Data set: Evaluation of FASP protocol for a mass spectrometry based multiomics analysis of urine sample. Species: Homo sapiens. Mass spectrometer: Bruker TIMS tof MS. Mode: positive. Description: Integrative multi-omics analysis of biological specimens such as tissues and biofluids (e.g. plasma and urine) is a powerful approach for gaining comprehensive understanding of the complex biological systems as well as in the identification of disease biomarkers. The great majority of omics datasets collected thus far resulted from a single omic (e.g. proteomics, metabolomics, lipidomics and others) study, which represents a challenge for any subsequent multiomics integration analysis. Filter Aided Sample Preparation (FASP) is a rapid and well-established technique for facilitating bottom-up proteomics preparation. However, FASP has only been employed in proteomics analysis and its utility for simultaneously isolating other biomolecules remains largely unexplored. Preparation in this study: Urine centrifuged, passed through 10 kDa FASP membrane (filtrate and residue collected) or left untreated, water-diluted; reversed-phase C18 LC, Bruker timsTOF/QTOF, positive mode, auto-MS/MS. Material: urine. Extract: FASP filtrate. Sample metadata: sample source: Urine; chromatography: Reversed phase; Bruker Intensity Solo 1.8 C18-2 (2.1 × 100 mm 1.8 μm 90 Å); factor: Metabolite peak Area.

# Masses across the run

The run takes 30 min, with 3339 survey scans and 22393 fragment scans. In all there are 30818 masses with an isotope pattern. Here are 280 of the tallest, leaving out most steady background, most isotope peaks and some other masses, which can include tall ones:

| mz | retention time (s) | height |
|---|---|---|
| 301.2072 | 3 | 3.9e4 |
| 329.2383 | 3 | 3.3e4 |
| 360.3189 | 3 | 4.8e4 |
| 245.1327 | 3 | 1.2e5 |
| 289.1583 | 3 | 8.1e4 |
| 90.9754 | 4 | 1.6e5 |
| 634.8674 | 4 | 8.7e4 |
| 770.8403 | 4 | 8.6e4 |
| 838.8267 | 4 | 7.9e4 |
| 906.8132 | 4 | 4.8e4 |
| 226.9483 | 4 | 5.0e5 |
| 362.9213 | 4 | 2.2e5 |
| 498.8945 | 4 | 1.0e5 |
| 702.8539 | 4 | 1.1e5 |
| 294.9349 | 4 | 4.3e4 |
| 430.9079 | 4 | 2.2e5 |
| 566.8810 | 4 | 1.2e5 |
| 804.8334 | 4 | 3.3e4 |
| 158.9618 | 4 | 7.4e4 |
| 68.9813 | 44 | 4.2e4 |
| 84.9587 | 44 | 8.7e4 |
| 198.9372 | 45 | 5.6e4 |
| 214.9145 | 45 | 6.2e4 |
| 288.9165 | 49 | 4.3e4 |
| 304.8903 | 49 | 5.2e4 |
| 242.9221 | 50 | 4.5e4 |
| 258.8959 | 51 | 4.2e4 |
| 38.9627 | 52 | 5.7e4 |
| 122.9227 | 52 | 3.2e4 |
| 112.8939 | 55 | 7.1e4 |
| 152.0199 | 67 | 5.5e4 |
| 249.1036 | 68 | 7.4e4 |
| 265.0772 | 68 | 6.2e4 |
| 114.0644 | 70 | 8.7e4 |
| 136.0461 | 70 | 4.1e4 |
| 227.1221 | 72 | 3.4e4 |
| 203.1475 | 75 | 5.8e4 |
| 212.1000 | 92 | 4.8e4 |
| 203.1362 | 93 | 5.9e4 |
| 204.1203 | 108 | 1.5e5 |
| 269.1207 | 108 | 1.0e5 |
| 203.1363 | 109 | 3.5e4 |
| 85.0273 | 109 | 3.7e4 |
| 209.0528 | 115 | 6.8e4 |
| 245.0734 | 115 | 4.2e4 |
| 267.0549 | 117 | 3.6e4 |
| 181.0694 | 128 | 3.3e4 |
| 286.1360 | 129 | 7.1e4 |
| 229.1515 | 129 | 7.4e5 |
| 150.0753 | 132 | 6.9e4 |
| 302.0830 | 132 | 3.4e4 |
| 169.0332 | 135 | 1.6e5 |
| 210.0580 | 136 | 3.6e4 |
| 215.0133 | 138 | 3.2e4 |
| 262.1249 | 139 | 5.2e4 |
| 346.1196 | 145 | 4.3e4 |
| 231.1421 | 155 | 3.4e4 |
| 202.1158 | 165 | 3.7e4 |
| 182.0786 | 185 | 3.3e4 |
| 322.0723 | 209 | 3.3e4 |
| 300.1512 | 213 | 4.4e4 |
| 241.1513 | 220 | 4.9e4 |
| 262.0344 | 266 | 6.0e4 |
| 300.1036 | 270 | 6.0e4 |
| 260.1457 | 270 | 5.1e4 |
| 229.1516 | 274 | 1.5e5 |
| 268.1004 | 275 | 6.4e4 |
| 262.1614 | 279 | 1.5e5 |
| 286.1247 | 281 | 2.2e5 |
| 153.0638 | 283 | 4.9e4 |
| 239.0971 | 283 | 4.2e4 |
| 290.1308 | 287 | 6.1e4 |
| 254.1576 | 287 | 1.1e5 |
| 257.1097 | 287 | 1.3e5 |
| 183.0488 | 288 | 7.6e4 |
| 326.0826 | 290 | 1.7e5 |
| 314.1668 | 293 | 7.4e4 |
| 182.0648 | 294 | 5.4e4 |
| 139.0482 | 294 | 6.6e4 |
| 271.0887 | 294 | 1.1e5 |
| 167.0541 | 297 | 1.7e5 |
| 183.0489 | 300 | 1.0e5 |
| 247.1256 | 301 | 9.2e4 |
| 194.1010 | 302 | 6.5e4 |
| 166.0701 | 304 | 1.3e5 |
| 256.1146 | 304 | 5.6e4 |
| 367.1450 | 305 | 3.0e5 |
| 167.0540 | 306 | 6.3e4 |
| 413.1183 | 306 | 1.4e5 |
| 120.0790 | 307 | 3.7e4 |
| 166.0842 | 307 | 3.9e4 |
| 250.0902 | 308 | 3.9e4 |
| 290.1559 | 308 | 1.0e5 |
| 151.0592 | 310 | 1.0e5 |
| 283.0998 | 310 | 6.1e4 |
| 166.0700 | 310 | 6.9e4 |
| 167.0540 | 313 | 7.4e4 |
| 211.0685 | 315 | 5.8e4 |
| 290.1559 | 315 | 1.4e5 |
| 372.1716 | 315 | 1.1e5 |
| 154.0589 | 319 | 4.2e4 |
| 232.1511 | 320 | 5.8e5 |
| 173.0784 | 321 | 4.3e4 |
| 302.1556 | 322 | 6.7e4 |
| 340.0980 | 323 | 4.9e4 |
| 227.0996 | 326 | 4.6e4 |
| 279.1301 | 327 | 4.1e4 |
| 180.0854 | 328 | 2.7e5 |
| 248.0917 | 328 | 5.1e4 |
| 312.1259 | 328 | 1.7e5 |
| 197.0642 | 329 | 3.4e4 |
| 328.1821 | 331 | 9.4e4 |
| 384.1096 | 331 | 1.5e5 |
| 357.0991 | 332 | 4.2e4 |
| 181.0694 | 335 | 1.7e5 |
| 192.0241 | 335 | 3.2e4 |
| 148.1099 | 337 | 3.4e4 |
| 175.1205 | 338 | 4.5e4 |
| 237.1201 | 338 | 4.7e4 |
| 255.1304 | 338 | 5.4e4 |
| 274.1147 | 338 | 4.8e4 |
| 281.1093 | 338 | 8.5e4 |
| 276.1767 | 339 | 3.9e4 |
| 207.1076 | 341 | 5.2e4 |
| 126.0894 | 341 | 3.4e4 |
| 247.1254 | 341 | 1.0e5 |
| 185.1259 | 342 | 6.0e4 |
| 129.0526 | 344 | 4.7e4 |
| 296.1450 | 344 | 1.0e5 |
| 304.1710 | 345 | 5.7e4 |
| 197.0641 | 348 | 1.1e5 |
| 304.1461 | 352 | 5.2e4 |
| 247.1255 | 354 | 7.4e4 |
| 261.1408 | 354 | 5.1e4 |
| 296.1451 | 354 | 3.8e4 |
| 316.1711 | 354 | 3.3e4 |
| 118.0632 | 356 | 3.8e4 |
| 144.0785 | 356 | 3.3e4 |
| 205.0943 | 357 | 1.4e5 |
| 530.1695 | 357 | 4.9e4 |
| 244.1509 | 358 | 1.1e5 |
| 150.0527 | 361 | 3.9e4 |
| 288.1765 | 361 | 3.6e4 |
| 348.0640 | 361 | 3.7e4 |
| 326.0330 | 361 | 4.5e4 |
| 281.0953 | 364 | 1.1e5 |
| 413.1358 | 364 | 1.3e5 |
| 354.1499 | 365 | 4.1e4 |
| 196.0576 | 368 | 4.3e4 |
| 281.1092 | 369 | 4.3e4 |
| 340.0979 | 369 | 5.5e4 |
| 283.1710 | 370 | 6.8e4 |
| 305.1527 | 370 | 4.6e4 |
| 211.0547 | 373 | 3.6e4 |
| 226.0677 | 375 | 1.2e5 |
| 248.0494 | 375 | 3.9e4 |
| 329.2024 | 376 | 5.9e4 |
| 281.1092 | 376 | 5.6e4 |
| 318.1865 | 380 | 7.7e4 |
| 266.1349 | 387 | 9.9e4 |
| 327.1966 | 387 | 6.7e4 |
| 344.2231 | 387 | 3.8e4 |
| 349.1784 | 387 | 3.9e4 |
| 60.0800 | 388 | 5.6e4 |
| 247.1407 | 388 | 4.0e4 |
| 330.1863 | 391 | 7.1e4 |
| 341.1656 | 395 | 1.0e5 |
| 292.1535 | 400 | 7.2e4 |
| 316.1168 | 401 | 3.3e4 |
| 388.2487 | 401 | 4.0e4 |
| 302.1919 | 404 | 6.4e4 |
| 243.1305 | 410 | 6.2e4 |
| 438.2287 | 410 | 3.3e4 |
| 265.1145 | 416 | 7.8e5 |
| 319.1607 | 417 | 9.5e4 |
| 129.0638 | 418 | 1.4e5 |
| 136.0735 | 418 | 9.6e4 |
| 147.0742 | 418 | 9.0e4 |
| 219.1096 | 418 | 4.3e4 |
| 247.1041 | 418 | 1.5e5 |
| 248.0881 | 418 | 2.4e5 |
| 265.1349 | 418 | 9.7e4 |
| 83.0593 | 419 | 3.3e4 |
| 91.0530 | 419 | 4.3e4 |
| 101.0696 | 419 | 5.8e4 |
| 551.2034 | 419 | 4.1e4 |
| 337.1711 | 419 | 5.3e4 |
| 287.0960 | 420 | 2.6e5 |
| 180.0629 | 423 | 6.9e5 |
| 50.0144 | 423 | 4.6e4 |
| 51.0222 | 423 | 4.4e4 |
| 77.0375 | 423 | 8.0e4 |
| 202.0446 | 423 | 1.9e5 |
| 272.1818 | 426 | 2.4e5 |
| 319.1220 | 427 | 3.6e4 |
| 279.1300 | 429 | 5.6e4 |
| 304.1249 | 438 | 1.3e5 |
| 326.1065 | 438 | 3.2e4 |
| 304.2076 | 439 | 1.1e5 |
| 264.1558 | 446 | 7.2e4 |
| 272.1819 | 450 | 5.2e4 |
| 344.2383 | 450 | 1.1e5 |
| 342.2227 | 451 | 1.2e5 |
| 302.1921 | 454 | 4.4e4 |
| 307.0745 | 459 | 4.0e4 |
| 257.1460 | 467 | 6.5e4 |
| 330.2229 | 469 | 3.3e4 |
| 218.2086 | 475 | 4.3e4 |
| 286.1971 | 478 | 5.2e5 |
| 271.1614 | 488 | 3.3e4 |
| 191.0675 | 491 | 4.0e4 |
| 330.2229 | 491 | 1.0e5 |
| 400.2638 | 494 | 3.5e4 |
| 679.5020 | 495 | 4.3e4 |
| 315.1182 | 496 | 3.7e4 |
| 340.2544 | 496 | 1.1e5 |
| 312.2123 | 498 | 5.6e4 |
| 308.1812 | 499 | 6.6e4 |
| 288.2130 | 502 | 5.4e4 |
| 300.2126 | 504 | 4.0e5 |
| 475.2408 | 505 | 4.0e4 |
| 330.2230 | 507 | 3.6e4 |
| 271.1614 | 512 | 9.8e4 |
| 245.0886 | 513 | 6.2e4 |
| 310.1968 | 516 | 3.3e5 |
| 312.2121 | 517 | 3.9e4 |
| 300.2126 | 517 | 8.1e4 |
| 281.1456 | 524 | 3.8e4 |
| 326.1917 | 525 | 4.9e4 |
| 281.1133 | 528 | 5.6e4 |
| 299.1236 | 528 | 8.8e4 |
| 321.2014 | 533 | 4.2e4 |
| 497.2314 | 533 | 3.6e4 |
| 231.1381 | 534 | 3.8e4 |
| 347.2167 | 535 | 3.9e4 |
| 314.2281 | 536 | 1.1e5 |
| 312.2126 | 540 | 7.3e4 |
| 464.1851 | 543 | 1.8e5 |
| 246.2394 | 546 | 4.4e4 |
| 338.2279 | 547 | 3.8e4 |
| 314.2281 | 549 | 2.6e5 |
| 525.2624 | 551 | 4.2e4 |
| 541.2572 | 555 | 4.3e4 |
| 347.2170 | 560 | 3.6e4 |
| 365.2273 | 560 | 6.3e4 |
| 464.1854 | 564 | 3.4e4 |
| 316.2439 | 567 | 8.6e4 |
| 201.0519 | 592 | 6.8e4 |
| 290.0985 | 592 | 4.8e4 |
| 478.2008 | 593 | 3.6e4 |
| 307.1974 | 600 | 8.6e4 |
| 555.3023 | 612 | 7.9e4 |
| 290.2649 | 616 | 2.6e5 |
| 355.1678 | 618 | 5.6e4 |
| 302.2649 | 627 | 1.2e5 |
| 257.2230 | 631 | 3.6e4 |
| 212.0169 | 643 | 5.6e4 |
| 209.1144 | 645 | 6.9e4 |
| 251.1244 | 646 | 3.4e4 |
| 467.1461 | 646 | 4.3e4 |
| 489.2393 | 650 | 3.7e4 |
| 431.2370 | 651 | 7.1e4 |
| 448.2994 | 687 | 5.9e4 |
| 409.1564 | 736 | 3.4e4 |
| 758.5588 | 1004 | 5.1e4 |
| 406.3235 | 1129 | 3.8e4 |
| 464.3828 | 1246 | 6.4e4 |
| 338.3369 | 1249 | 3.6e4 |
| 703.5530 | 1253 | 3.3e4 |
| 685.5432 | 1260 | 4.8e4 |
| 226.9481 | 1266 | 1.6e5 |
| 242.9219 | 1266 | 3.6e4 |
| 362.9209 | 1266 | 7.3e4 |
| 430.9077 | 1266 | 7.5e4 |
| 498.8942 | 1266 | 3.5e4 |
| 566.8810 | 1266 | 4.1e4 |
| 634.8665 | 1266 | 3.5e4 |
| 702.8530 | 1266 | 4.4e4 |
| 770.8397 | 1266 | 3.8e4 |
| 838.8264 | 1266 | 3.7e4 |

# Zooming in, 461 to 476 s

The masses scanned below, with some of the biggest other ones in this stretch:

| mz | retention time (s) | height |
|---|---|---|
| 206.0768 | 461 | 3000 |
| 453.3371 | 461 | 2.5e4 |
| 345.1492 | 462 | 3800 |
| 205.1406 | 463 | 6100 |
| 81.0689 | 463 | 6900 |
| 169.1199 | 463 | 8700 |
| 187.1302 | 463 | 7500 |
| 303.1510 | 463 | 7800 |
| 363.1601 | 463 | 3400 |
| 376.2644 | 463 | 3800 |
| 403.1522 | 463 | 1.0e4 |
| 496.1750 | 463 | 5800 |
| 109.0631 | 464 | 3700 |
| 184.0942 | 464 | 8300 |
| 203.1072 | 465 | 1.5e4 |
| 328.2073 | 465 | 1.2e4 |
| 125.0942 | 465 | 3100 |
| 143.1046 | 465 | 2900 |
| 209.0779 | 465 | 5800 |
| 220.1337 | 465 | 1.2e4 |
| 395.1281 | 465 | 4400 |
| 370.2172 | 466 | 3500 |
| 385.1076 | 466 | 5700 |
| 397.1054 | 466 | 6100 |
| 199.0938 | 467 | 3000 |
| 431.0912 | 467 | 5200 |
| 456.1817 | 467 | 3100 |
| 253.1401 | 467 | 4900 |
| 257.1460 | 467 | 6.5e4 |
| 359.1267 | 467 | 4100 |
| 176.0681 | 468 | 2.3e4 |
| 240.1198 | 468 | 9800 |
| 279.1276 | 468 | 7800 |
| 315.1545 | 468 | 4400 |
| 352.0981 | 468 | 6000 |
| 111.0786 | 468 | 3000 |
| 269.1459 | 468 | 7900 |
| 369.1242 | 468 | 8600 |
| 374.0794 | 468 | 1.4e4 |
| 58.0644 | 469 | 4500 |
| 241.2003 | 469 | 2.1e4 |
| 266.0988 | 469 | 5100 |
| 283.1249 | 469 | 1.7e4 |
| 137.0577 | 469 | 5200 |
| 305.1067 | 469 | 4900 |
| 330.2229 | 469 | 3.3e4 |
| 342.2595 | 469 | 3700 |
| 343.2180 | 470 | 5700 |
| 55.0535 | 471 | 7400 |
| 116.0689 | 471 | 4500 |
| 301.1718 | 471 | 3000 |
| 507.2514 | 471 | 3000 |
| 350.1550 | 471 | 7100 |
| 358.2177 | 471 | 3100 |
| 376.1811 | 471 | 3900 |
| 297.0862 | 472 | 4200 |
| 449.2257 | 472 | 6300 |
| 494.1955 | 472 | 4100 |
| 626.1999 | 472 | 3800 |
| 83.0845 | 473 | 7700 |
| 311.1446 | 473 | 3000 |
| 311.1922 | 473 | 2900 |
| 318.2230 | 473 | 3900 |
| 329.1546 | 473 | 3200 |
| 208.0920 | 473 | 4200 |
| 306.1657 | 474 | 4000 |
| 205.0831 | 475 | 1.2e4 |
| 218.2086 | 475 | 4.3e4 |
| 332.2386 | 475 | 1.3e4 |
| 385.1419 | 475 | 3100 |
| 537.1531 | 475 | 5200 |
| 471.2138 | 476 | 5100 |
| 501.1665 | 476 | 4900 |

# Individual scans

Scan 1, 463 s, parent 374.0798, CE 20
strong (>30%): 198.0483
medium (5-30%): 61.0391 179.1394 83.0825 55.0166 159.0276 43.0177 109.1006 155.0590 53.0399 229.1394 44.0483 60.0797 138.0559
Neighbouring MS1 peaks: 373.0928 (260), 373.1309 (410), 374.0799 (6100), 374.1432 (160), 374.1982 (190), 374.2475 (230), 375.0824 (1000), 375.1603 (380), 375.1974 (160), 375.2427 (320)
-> Tentative composition C16H17NNaO8+. Another ion of the same compound would help confirm this. Estimated probability 0.58.
Assigned peaks:
  159.0276 C6H7O5+
  138.0559 C7H8NO2+
  109.1006 C8H13+
  60.0797 C3H10N+
  53.0399 C4H5+
  44.0483 C2H6N+
  43.0177 C2H3O+

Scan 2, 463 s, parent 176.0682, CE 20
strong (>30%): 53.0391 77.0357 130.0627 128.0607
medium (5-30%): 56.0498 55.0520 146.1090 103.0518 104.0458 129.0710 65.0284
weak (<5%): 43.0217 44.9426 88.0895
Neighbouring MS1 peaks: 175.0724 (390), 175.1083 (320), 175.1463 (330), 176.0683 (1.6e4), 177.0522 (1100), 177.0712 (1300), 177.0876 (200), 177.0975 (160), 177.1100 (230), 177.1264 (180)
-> Tentative composition C10H10NO2+. This scan alone may not settle the call. Estimated probability 0.78.
Assigned peaks:
  130.0627 C9H8N+ loss of CH2O2
  56.0498 C3H6N+
  53.0391 C4H5+

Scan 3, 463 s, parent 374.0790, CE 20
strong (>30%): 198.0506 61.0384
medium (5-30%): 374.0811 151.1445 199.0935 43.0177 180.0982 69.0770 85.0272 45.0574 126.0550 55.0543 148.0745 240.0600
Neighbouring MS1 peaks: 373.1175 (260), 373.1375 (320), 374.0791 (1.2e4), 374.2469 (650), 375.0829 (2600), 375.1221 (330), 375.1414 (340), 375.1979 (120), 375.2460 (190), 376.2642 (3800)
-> Mass differences fit C6H8O6 to 198.0506. Small ions: 55.0543 C4H7+, 43.0177 C2H3O+.

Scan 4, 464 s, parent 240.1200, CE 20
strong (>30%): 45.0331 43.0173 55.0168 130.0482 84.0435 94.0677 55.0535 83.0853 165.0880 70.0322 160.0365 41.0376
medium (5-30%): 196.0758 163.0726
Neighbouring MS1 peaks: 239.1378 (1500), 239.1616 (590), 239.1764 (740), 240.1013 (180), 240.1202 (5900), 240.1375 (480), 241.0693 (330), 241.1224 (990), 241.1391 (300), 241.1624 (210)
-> Tentative composition C12H18NO4+. This scan alone may not settle the call. Estimated probability 0.76.
Assigned peaks:
  163.0726 C10H11O2+ loss of C2H7NO2
  130.0482 C5H8NO3+
  84.0435 C4H6NO+
  83.0853 C6H11+
  55.0535 C4H7+
  55.0168 C3H3O+
  45.0331 C2H5O+
  43.0173 C2H3O+
  41.0376 C3H5+

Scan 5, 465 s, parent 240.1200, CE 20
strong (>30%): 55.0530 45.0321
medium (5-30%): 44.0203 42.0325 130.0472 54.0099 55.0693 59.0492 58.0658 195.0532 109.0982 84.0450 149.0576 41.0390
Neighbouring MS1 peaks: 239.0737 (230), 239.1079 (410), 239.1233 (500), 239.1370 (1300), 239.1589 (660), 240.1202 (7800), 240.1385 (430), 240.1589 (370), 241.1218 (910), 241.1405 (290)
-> Tentative composition C12H18NO4+. This scan alone may not settle the call. Estimated probability 0.76.
Assigned peaks:
  149.0576 C9H9O2+ loss of C3H9NO2
  84.0450 C4H6NO+
  59.0492 C3H7O+
  58.0658 C3H8N+
  55.0530 C4H7+
  45.0321 C2H5O+
  42.0325 C2H4N+
  41.0390 C3H5+

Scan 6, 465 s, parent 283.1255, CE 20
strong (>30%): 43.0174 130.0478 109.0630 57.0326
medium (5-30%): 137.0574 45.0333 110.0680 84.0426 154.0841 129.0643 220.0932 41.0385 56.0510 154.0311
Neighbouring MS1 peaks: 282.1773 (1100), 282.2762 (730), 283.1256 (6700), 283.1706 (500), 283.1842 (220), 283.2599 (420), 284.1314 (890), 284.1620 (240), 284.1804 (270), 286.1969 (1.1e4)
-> Mass differences fit C5H7NO3 to 154.0841. Candidate ion formulas, none certain: C13H19N2O5+, score 0.73. Top candidate: [M+H]+ of C13H18N2O5. If C13H19N2O5+: assigned ions: 220.0932 C12H14NO3+, 154.0841 C8H12NO2+, 137.0574 C8H9O2+, 130.0478 C5H8NO3+, 129.0643 C5H9N2O2+, 109.0630 C7H9O+, 84.0426 C4H6NO+, 57.0326 C3H5O+, 56.0510 C3H6N+, 45.0333 C2H5O+, 43.0174 C2H3O+, 41.0385 C3H5+.

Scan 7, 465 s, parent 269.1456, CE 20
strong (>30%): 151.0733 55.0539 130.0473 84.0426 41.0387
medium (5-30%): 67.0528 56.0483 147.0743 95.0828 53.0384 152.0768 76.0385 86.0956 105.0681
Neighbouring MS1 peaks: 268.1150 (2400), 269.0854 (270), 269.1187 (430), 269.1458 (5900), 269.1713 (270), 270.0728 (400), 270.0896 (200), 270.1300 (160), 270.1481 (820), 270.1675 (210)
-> Tentative composition C13H21N2O4+. This scan alone may not settle the call. Estimated probability 0.78.
Assigned peaks:
  151.0733 C9H11O2+
  147.0743 C5H11N2O3+
  130.0473 C5H8NO3+
  105.0681 C8H9+
  86.0956 C5H12N+
  84.0426 C4H6NO+
  76.0385 C2H6NO2+
  67.0528 C5H7+
  56.0483 C3H6N+
  55.0539 C4H7+
  53.0384 C4H5+
  41.0387 C3H5+

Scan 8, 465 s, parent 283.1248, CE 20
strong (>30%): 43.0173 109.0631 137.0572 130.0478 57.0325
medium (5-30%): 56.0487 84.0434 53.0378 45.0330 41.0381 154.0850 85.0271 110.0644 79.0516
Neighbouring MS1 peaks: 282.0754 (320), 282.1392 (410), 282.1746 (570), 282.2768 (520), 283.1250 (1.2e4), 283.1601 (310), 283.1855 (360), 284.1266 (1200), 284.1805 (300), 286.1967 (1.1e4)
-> Tentative composition C13H19N2O5+. Estimated probability 0.65.
Assigned peaks:
  154.0850 C8H12NO2+
  137.0572 C8H9O2+
  130.0478 C5H8NO3+
  109.0631 C7H9O+
  85.0271 C4H5O2+
  84.0434 C4H6NO+
  57.0325 C3H5O+
  56.0487 C3H6N+
  53.0378 C4H5+
  45.0330 C2H5O+
  43.0173 C2H3O+
  41.0381 C3H5+

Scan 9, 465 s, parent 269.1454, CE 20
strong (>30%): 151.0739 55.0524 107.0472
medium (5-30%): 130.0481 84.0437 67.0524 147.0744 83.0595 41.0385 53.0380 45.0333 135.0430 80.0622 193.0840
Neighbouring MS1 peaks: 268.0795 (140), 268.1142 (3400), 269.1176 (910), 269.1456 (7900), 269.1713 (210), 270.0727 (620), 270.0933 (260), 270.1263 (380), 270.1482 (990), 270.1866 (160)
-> Tentative composition C13H21N2O4+. Estimated probability 0.79. Likely class: Carboxylic acids and derivatives. This scan alone may not settle the call.
Assigned peaks:
  193.0840 C11H13O3+ loss of C2H8N2O
  151.0739 C9H11O2+
  147.0744 C5H11N2O3+
  135.0430 C8H7O2+
  130.0481 C5H8NO3+
  107.0472 C7H7O+
  84.0437 C4H6NO+
  83.0595 C4H7N2+
  67.0524 C5H7+
  55.0524 C4H7+
  53.0380 C4H5+
  45.0333 C2H5O+
  41.0385 C3H5+

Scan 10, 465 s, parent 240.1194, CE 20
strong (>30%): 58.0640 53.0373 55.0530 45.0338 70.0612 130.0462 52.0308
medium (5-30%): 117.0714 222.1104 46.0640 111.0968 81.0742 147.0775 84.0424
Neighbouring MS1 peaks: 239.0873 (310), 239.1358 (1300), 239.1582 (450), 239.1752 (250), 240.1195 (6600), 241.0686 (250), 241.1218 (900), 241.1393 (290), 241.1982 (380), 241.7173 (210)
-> Tentative composition C12H18NO4+. This scan alone may not settle the call. Estimated probability 0.74.
Assigned peaks:
  222.1104 C12H16NO3+ loss of H2O
  84.0424 C4H6NO+
  58.0640 C3H8N+
  55.0530 C4H7+
  53.0373 C4H5+
  46.0640 C2H8N+
  45.0338 C2H5O+

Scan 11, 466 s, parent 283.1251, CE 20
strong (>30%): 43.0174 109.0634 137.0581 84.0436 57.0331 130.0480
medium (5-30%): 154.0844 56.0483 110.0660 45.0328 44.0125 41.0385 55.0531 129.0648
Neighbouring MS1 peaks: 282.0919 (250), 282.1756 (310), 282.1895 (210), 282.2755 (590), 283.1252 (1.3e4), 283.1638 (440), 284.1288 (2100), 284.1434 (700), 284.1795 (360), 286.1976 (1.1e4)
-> Mass differences fit C5H7NO3 to 154.0844. Candidate ion formulas, none certain: C13H19N2O5+, score 0.53. Top candidate: [M+H]+ of C13H18N2O5. If C13H19N2O5+: assigned product ions: 154.0844 C8H12NO2+, 137.0581 C8H9O2+, 130.0480 C5H8NO3+, 129.0648 C5H9N2O2+, 109.0634 C7H9O+, 84.0436 C4H6NO+, 57.0331 C3H5O+, 56.0483 C3H6N+, 55.0531 C4H7+, 45.0328 C2H5O+, 44.0125 CH2NO+, 43.0174 C2H3O+, 41.0385 C3H5+.

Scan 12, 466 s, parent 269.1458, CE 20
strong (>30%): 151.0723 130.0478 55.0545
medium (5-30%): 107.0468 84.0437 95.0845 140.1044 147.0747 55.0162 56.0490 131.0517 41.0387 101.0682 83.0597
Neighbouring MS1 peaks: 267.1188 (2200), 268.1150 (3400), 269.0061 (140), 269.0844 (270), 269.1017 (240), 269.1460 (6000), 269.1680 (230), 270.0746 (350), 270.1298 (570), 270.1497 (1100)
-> Tentative composition C13H21N2O4+. Estimated probability 0.63. Likely class: Carboxylic acids and derivatives.
Assigned peaks:
  151.0723 C4H11N2O4+
  147.0747 C5H11N2O3+
  140.1044 C8H14NO+
  130.0478 C5H8NO3+
  107.0468 C7H7O+
  95.0845 C7H11+
  84.0437 C4H6NO+
  83.0597 C4H7N2+
  56.0490 C3H6N+
  55.0545 C4H7+
  55.0162 C3H3O+
  41.0387 C3H5+

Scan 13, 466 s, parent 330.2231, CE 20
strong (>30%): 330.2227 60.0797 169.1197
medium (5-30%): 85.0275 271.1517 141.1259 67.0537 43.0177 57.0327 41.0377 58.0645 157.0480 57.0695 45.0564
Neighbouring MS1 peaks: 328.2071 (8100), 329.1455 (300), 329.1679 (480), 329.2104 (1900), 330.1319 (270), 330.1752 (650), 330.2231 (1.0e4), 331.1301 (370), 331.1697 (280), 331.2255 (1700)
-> A weak lead: CAR 10:1;O, C17H31NO5, [M+H]+. Estimated probability 0.64.
Assigned peaks:
  330.2227 C17H32NO5+ (precursor)
  271.1517 C14H23O5+ loss of C3H9N
  169.1197 C10H17O2+
  157.0480 C7H9O4+
  141.1259 C9H17O+
  85.0275 C4H5O2+
  67.0537 C5H7+
  60.0797 C3H10N+
  58.0645 C3H8N+
  57.0695 C4H9+
  57.0327 C3H5O+
  43.0177 C2H3O+
  41.0377 C3H5+

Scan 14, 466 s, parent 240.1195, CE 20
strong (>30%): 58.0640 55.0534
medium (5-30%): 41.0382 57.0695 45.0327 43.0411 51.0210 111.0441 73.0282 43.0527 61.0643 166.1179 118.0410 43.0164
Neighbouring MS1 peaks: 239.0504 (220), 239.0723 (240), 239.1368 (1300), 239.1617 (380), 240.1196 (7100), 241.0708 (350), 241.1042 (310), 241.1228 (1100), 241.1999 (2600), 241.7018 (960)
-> Tentative composition C12H18NO4+. Another ion of the same compound would help confirm this. Estimated probability 0.57.
Assigned peaks:
  111.0441 C6H7O2+
  73.0282 C3H5O2+
  61.0643 C3H9O+
  58.0640 C3H8N+
  57.0695 C4H9+
  55.0534 C4H7+
  51.0210 C4H3+
  45.0327 C2H5O+
  43.0527 C3H7+
  43.0164 C2H3O+
  41.0382 C3H5+

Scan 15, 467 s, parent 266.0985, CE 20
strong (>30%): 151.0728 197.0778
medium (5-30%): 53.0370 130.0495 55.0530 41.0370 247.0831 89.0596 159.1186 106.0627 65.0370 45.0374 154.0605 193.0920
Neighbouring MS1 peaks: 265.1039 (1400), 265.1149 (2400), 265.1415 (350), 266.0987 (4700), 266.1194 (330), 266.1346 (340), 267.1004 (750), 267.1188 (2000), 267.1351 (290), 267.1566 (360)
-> Comes out with scan 8, and together they fit one molecule, C13H18N2O5, as [M+H]+ there and [M+H-NH3]+ here. So this ion is probably C13H16NO5+.
Assigned peaks:
  197.0778 C10H13O4+ loss of C3H3NO
  151.0728 C9H11O2+
  130.0495 C5H8NO3+
  89.0596 C4H9O2+
  65.0370 C5H5+
  55.0530 C4H7+
  53.0370 C4H5+
  41.0370 C3H5+

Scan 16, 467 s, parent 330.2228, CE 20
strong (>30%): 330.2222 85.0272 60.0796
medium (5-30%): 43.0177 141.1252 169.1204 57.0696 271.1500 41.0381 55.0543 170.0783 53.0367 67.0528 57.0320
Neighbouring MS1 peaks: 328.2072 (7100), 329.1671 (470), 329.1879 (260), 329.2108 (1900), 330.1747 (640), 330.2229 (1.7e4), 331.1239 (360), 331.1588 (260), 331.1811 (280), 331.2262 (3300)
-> A weak lead: CAR 10:1;O, C17H31NO5, [M+H]+. Estimated probability 0.66.
Assigned peaks:
  330.2222 C17H32NO5+ (precursor)
  271.1500 C14H23O5+ loss of C3H9N
  170.0783 C8H12NO3+
  169.1204 C10H17O2+
  141.1252 C9H17O+
  85.0272 C4H5O2+
  67.0528 C5H7+
  60.0796 C3H10N+
  57.0696 C4H9+
  57.0320 C3H5O+
  55.0543 C4H7+
  53.0367 C4H5+
  43.0177 C2H3O+
  41.0381 C3H5+

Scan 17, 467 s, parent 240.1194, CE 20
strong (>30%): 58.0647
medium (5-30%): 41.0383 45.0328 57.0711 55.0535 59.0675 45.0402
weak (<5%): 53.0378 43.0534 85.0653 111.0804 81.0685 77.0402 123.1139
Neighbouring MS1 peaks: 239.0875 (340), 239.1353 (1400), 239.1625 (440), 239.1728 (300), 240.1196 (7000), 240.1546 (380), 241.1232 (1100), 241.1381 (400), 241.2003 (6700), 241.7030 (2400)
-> Small ions: 58.0647 C3H8N+, 57.0711 C4H9+, 55.0535 C4H7+, 45.0328 C2H5O+, 41.0383 C3H5+. Candidate ion formulas, none certain: C12H18NO4+, score 0.17.

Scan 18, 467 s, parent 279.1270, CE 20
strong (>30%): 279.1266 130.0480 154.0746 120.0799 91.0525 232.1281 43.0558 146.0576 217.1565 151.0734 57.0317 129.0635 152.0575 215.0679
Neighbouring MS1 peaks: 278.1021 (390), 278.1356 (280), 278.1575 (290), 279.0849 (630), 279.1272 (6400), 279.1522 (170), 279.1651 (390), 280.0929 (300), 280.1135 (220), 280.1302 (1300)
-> Small ions: 57.0317 C3H5O+, 43.0558 C3H7+.

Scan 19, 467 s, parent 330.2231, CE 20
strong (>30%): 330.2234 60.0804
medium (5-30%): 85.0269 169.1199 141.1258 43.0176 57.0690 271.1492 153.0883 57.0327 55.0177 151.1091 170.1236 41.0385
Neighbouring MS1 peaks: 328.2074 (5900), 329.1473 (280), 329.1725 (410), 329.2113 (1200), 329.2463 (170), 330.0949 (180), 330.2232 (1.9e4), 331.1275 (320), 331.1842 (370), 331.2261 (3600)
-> A weak lead: CAR 10:1;O, C17H31NO5, [M+H]+. Estimated probability 0.66.
Assigned peaks:
  330.2234 C17H32NO5+ (precursor)
  169.1199 C10H17O2+
  153.0883 C9H13O2+
  151.1091 C10H15O+
  141.1258 C9H17O+
  85.0269 C4H5O2+
  60.0804 C3H10N+
  57.0690 C4H9+
  57.0327 C3H5O+
  55.0177 C3H3O+
  43.0176 C2H3O+
  41.0385 C3H5+

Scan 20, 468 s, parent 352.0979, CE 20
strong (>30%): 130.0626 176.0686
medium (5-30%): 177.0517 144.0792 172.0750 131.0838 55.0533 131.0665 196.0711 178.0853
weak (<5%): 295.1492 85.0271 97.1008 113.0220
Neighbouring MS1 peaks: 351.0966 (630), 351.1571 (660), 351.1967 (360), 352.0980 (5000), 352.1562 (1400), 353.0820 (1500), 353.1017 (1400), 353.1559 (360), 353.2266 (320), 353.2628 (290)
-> Elutes with scan 1, and the two masses fit one molecule, C16H17NO8, as [M+Na]+ there and [M+H]+ here. From this scan alone: Mass differences fit C6H8O6 to 176.0686. Small ions: 55.0533 C4H7+. Candidate ion formulas, none certain: C11H18N3O10+, score 0.23.

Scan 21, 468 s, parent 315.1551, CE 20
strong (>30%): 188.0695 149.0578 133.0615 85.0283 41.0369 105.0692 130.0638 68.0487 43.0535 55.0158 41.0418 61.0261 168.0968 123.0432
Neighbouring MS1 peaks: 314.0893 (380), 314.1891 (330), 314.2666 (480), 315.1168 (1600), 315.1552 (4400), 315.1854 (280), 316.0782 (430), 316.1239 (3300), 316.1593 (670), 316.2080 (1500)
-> Small ions: 55.0158 C3H3O+, 43.0535 C3H7+, 41.0369 C3H5+.

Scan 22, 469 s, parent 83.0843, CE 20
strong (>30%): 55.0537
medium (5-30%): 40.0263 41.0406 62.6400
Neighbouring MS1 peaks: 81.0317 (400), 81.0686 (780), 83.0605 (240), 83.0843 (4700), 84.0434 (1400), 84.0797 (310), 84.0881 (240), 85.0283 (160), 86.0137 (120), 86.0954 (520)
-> Composition C6H11+; not identified further. This scan alone may not settle the call. Estimated probability 0.93.
Chance of each structure for C6H12O [M+H-H2O]+:
  3-Hexen-1-ol, CCC=CCCO, p=0.07
  1-hexen-3-ol, C=CC(O)CCC, p=0.05
  1-Methylcyclopentanol, CC1(O)CCCC1, p=0.04
  Cyclohexanol, OC1CCCCC1, p=0.03
  3-Methyl-1-penten-3-ol, C=CC(C)(O)CC, p=0.03
  other, p=0.78
Assigned peaks:
  55.0537 C4H7+ loss of C2H4

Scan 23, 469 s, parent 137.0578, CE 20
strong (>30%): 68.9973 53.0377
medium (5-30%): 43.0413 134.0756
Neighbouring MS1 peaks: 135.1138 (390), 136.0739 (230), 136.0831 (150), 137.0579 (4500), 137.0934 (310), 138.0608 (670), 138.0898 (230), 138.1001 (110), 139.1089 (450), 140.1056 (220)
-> Comes out with scan 8, whose fragments include this mass, so it may be a piece broken off in the ion source. From this scan alone: Tentative composition C8H9O2+. This scan alone may not settle the call. Estimated probability 0.87.
Assigned peaks:
  68.9973 C3HO2+ loss of C5H8
  53.0377 C4H5+ loss of C4H4O2

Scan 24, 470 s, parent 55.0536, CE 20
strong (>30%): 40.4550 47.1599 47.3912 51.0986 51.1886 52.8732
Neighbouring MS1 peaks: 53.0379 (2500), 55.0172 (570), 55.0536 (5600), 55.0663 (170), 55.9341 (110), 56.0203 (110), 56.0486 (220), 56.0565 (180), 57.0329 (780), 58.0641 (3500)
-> Comes out with scan 16, which has this ion among its fragments, so it may be a piece formed before the scan. Going by this scan only: Tentative composition C4H7+. May be an in-source fragment. Much of the strong signal is not assigned to this ion.

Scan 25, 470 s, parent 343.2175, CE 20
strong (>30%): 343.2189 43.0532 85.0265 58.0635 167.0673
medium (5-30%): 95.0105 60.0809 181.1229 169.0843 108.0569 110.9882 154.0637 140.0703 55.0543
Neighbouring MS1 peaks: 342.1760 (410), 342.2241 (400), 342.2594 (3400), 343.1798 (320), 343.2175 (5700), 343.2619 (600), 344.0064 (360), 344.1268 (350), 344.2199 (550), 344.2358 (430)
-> Small ions: 60.0809 C3H10N+, 58.0635 C3H8N+, 55.0543 C4H7+, 43.0532 C3H7+.

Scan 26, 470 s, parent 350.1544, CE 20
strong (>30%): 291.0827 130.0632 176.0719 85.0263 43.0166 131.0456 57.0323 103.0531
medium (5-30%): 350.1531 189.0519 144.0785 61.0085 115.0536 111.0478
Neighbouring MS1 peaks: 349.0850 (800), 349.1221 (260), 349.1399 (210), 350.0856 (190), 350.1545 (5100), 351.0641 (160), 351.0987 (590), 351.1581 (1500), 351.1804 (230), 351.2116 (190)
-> Tentative composition C18H24NO6+. This scan alone may not settle the call. Estimated probability 0.70.
Assigned peaks:
  291.0827 C15H15O6+ loss of C3H9N
  189.0519 C11H9O3+
  144.0785 C10H10N+
  130.0632 C9H8N+
  115.0536 C9H7+
  103.0531 C8H7+
  85.0263 C4H5O2+
  57.0323 C3H5O+
  43.0166 C2H3O+

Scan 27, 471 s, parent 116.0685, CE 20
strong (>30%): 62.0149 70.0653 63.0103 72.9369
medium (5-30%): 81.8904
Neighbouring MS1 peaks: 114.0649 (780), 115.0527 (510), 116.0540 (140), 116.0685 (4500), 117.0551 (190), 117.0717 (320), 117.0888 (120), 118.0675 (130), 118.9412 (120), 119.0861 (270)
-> Tentative composition C5H10NO2+. This scan alone may not settle the call. Estimated probability 0.88.
Chance of each structure for C5H9NO2 [M+H]+:
  Proline, O=C(O)C1CCCN1, p=0.21
  Allylglycine, C=CCC(N)C(=O)O, p=0.06
  2-(prop-1-en-2-ylamino)acetic acid, C=C(C)NCC(=O)O, p=0.03
  other, p=0.70
Assigned peaks:
  70.0653 C4H8N+ loss of CH2O2

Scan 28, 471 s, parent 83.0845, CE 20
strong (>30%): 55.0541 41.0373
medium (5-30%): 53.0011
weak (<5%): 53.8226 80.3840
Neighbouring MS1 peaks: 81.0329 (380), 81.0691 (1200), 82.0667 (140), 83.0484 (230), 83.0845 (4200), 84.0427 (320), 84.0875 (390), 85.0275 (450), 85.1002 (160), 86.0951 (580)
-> Composition C6H11+; not identified further. This scan alone may not settle the call. Estimated probability 0.93.
Chance of each structure for C6H12O [M+H-H2O]+:
  3-Hexen-1-ol, CCC=CCCO, p=0.07
  1-hexen-3-ol, C=CC(O)CCC, p=0.05
  1-Methylcyclopentanol, CC1(O)CCCC1, p=0.04
  Cyclohexanol, OC1CCCCC1, p=0.03
  3-Methyl-1-penten-3-ol, C=CC(C)(O)CC, p=0.03
  other, p=0.78
Assigned peaks:
  55.0541 C4H7+ loss of C2H4
  41.0373 C3H5+ loss of C3H6

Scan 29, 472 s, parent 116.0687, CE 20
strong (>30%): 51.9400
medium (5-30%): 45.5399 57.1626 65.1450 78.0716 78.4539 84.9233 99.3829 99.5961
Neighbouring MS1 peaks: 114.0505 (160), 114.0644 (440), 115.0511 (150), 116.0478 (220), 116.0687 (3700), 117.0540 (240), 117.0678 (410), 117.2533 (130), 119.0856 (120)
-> Composition C5H10NO2+; not identified further. This scan alone may not settle the call. Much of the strong signal is not assigned to this ion.

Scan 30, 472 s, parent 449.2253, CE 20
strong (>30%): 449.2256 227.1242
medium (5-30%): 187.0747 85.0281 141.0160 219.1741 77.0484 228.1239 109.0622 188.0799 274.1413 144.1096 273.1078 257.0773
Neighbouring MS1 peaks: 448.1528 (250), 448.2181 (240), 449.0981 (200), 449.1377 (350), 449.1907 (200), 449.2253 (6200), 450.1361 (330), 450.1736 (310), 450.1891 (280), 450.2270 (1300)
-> No annotation.

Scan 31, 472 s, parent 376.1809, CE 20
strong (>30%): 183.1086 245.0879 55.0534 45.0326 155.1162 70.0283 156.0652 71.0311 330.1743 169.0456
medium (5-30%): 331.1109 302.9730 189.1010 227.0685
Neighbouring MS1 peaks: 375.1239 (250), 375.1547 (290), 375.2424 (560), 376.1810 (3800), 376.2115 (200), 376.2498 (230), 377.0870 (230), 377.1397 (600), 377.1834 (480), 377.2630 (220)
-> Tentative composition C19H26N3O5+. This scan alone may not settle the call. Estimated probability 0.77.
Assigned peaks:
  245.0879 C13H13N2O3+
  227.0685 C14H11O3+
  189.1010 C11H13N2O+
  156.0652 C7H10NO3+
  155.1162 C8H15N2O+
  70.0283 C3H4NO+
  55.0534 C4H7+
  45.0326 C2H5O+

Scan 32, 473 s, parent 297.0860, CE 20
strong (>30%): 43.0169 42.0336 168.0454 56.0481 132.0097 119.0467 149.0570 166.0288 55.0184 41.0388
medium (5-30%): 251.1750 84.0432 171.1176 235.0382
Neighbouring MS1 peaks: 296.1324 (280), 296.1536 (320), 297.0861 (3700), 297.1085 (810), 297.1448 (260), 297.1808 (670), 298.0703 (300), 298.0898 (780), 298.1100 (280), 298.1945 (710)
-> Mass differences fit C5H7NO3 to 168.0454. Small ions: 56.0481 C3H6N+, 55.0184 C3H3O+, 43.0169 C2H3O+, 42.0336 C2H4N+, 41.0388 C3H5+.

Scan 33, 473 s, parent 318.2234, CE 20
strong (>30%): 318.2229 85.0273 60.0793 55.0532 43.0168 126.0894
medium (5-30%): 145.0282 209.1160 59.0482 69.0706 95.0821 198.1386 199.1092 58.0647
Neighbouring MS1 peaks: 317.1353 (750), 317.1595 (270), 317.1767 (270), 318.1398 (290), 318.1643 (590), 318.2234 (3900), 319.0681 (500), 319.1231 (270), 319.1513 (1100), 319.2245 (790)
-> Small ions: 69.0706 C5H9+, 60.0793 C3H10N+, 59.0482 C3H7O+, 58.0647 C3H8N+, 55.0532 C4H7+, 43.0168 C2H3O+. Candidate ion formulas, none certain: C16H32NO5+, score 0.29.

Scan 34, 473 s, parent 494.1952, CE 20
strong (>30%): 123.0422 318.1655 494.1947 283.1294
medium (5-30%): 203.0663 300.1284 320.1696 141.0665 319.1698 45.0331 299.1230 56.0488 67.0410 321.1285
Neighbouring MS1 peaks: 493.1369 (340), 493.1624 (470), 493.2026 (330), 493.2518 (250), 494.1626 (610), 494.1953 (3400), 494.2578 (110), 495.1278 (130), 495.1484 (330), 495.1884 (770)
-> Mass differences fit C6H8O6 to 318.1655. Small ions: 56.0488 C3H6N+, 45.0331 C2H5O+.

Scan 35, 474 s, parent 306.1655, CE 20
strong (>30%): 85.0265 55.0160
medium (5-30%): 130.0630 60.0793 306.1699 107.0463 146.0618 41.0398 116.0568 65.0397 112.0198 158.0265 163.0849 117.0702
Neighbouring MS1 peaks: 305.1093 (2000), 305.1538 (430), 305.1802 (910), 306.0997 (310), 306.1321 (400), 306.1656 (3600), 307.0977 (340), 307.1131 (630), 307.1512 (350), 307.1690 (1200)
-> Tentative composition C17H24NO4+. This scan alone may not settle the call. Estimated probability 0.71.
Assigned peaks:
  306.1699 C17H24NO4+ (precursor)
  130.0630 C9H8N+
  117.0702 C9H9+
  85.0265 C4H5O2+
  65.0397 C5H5+
  60.0793 C3H10N+
  55.0160 C3H3O+
  41.0398 C3H5+

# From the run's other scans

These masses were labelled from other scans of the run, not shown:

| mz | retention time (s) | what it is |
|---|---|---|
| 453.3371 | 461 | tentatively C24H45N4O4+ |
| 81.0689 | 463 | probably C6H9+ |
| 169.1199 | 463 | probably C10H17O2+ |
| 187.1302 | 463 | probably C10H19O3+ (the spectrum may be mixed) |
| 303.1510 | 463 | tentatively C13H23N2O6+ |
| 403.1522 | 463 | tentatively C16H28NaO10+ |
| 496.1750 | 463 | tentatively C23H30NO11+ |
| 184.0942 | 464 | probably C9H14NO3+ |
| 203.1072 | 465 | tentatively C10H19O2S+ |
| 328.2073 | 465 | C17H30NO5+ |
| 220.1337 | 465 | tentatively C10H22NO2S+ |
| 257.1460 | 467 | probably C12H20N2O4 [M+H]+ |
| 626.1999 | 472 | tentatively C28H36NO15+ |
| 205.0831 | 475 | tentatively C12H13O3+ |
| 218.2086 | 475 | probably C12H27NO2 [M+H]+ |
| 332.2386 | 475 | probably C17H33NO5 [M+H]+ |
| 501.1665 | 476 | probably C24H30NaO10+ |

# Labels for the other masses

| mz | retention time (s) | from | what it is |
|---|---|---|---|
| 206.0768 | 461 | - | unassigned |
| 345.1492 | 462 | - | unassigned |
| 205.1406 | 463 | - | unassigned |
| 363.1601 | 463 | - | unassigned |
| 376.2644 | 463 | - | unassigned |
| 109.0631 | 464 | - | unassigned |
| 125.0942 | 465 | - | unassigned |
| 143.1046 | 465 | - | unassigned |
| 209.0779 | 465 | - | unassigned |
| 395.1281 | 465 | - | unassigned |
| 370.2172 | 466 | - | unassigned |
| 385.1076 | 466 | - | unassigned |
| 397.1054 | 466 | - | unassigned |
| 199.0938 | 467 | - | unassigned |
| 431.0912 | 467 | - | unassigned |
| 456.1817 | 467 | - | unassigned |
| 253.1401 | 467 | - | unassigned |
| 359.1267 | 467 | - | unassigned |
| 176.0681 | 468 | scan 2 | tentatively C10H10NO2+ |
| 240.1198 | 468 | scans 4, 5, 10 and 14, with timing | probably [M+H-NH3]+ of the molecule that gives 257.1460 (C12H20N2O4) |
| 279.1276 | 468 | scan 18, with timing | probably [M+Na]+ of the molecule that gives 257.1460 (C12H20N2O4) |
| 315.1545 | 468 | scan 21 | unassigned |
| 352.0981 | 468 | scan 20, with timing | probably [M+H]+ of the molecule that gives 374.0794 (tentatively C16H17NO8) |
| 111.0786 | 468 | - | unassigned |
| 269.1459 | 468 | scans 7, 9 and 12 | tentatively C13H21N2O4+ |
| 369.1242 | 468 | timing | probably [M+NH4]+ of the molecule that gives 374.0794 (tentatively C16H17NO8) |
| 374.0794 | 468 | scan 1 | tentatively C16H17NNaO8+, which with 352.0981 and 369.1242 fits [M+Na]+ of C16H17NO8 |
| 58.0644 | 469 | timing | probably an in-source fragment of the molecule that gives 330.2229 (tentatively CAR 10:1;O) |
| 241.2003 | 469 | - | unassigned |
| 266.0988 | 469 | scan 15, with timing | probably [M+H-NH3]+ of the molecule that gives 283.1249 (tentatively C13H18N2O5) |
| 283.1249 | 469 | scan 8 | tentatively C13H19N2O5+, which with 305.1067, 266.0988 and 137.0577 fits [M+H]+ of C13H18N2O5 |
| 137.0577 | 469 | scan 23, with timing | C8H9O2+, probably an in-source fragment of the molecule that gives 283.1249 (tentatively C13H18N2O5) |
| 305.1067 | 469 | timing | probably [M+Na]+ of the molecule that gives 283.1249 (tentatively C13H18N2O5) |
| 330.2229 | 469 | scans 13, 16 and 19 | tentatively CAR 10:1;O, C17H31NO5 [M+H]+ |
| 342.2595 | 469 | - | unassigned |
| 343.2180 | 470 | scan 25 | unassigned |
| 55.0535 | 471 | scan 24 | tentatively C4H7+ (the spectrum may be mixed) |
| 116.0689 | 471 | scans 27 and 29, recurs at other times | tentatively C5H10NO2+ (perhaps background, or a peak's tail) |
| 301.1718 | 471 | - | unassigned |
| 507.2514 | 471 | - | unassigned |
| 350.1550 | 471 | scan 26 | tentatively C18H24NO6+ |
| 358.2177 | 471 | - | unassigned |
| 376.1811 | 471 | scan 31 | tentatively C19H26N3O5+ |
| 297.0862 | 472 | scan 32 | unassigned |
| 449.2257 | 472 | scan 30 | unassigned |
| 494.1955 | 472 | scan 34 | unassigned |
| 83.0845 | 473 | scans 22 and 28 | probably C6H11+ |
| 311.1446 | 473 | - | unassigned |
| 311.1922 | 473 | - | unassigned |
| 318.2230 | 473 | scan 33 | unassigned |
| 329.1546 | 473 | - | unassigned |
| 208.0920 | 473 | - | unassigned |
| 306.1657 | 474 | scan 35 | tentatively C17H24NO4+ |
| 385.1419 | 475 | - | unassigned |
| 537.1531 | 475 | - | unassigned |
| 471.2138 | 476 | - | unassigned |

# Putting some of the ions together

- At 467 s, 3 masses probably come from one molecule, C12H20N2O4: 257.1460 [M+H]+, 279.1276 [M+Na]+ and 240.1198 [M+H-NH3]+.
- At 468 s, 3 masses probably come from one molecule, C16H17NO8: 374.0794 [M+Na]+, 352.0981 [M+H]+ and 369.1242 [M+NH4]+.
- At 469 s, 4 masses probably come from one molecule, C13H18N2O5: 283.1249 [M+H]+, 305.1067 [M+Na]+, 266.0988 [M+H-NH3]+ and 137.0577 fragment.
- At 469 s, 2 masses probably come from one molecule, tentatively CAR 10:1;O (C17H31NO5): 330.2229 [M+H]+ and 58.0644 fragment.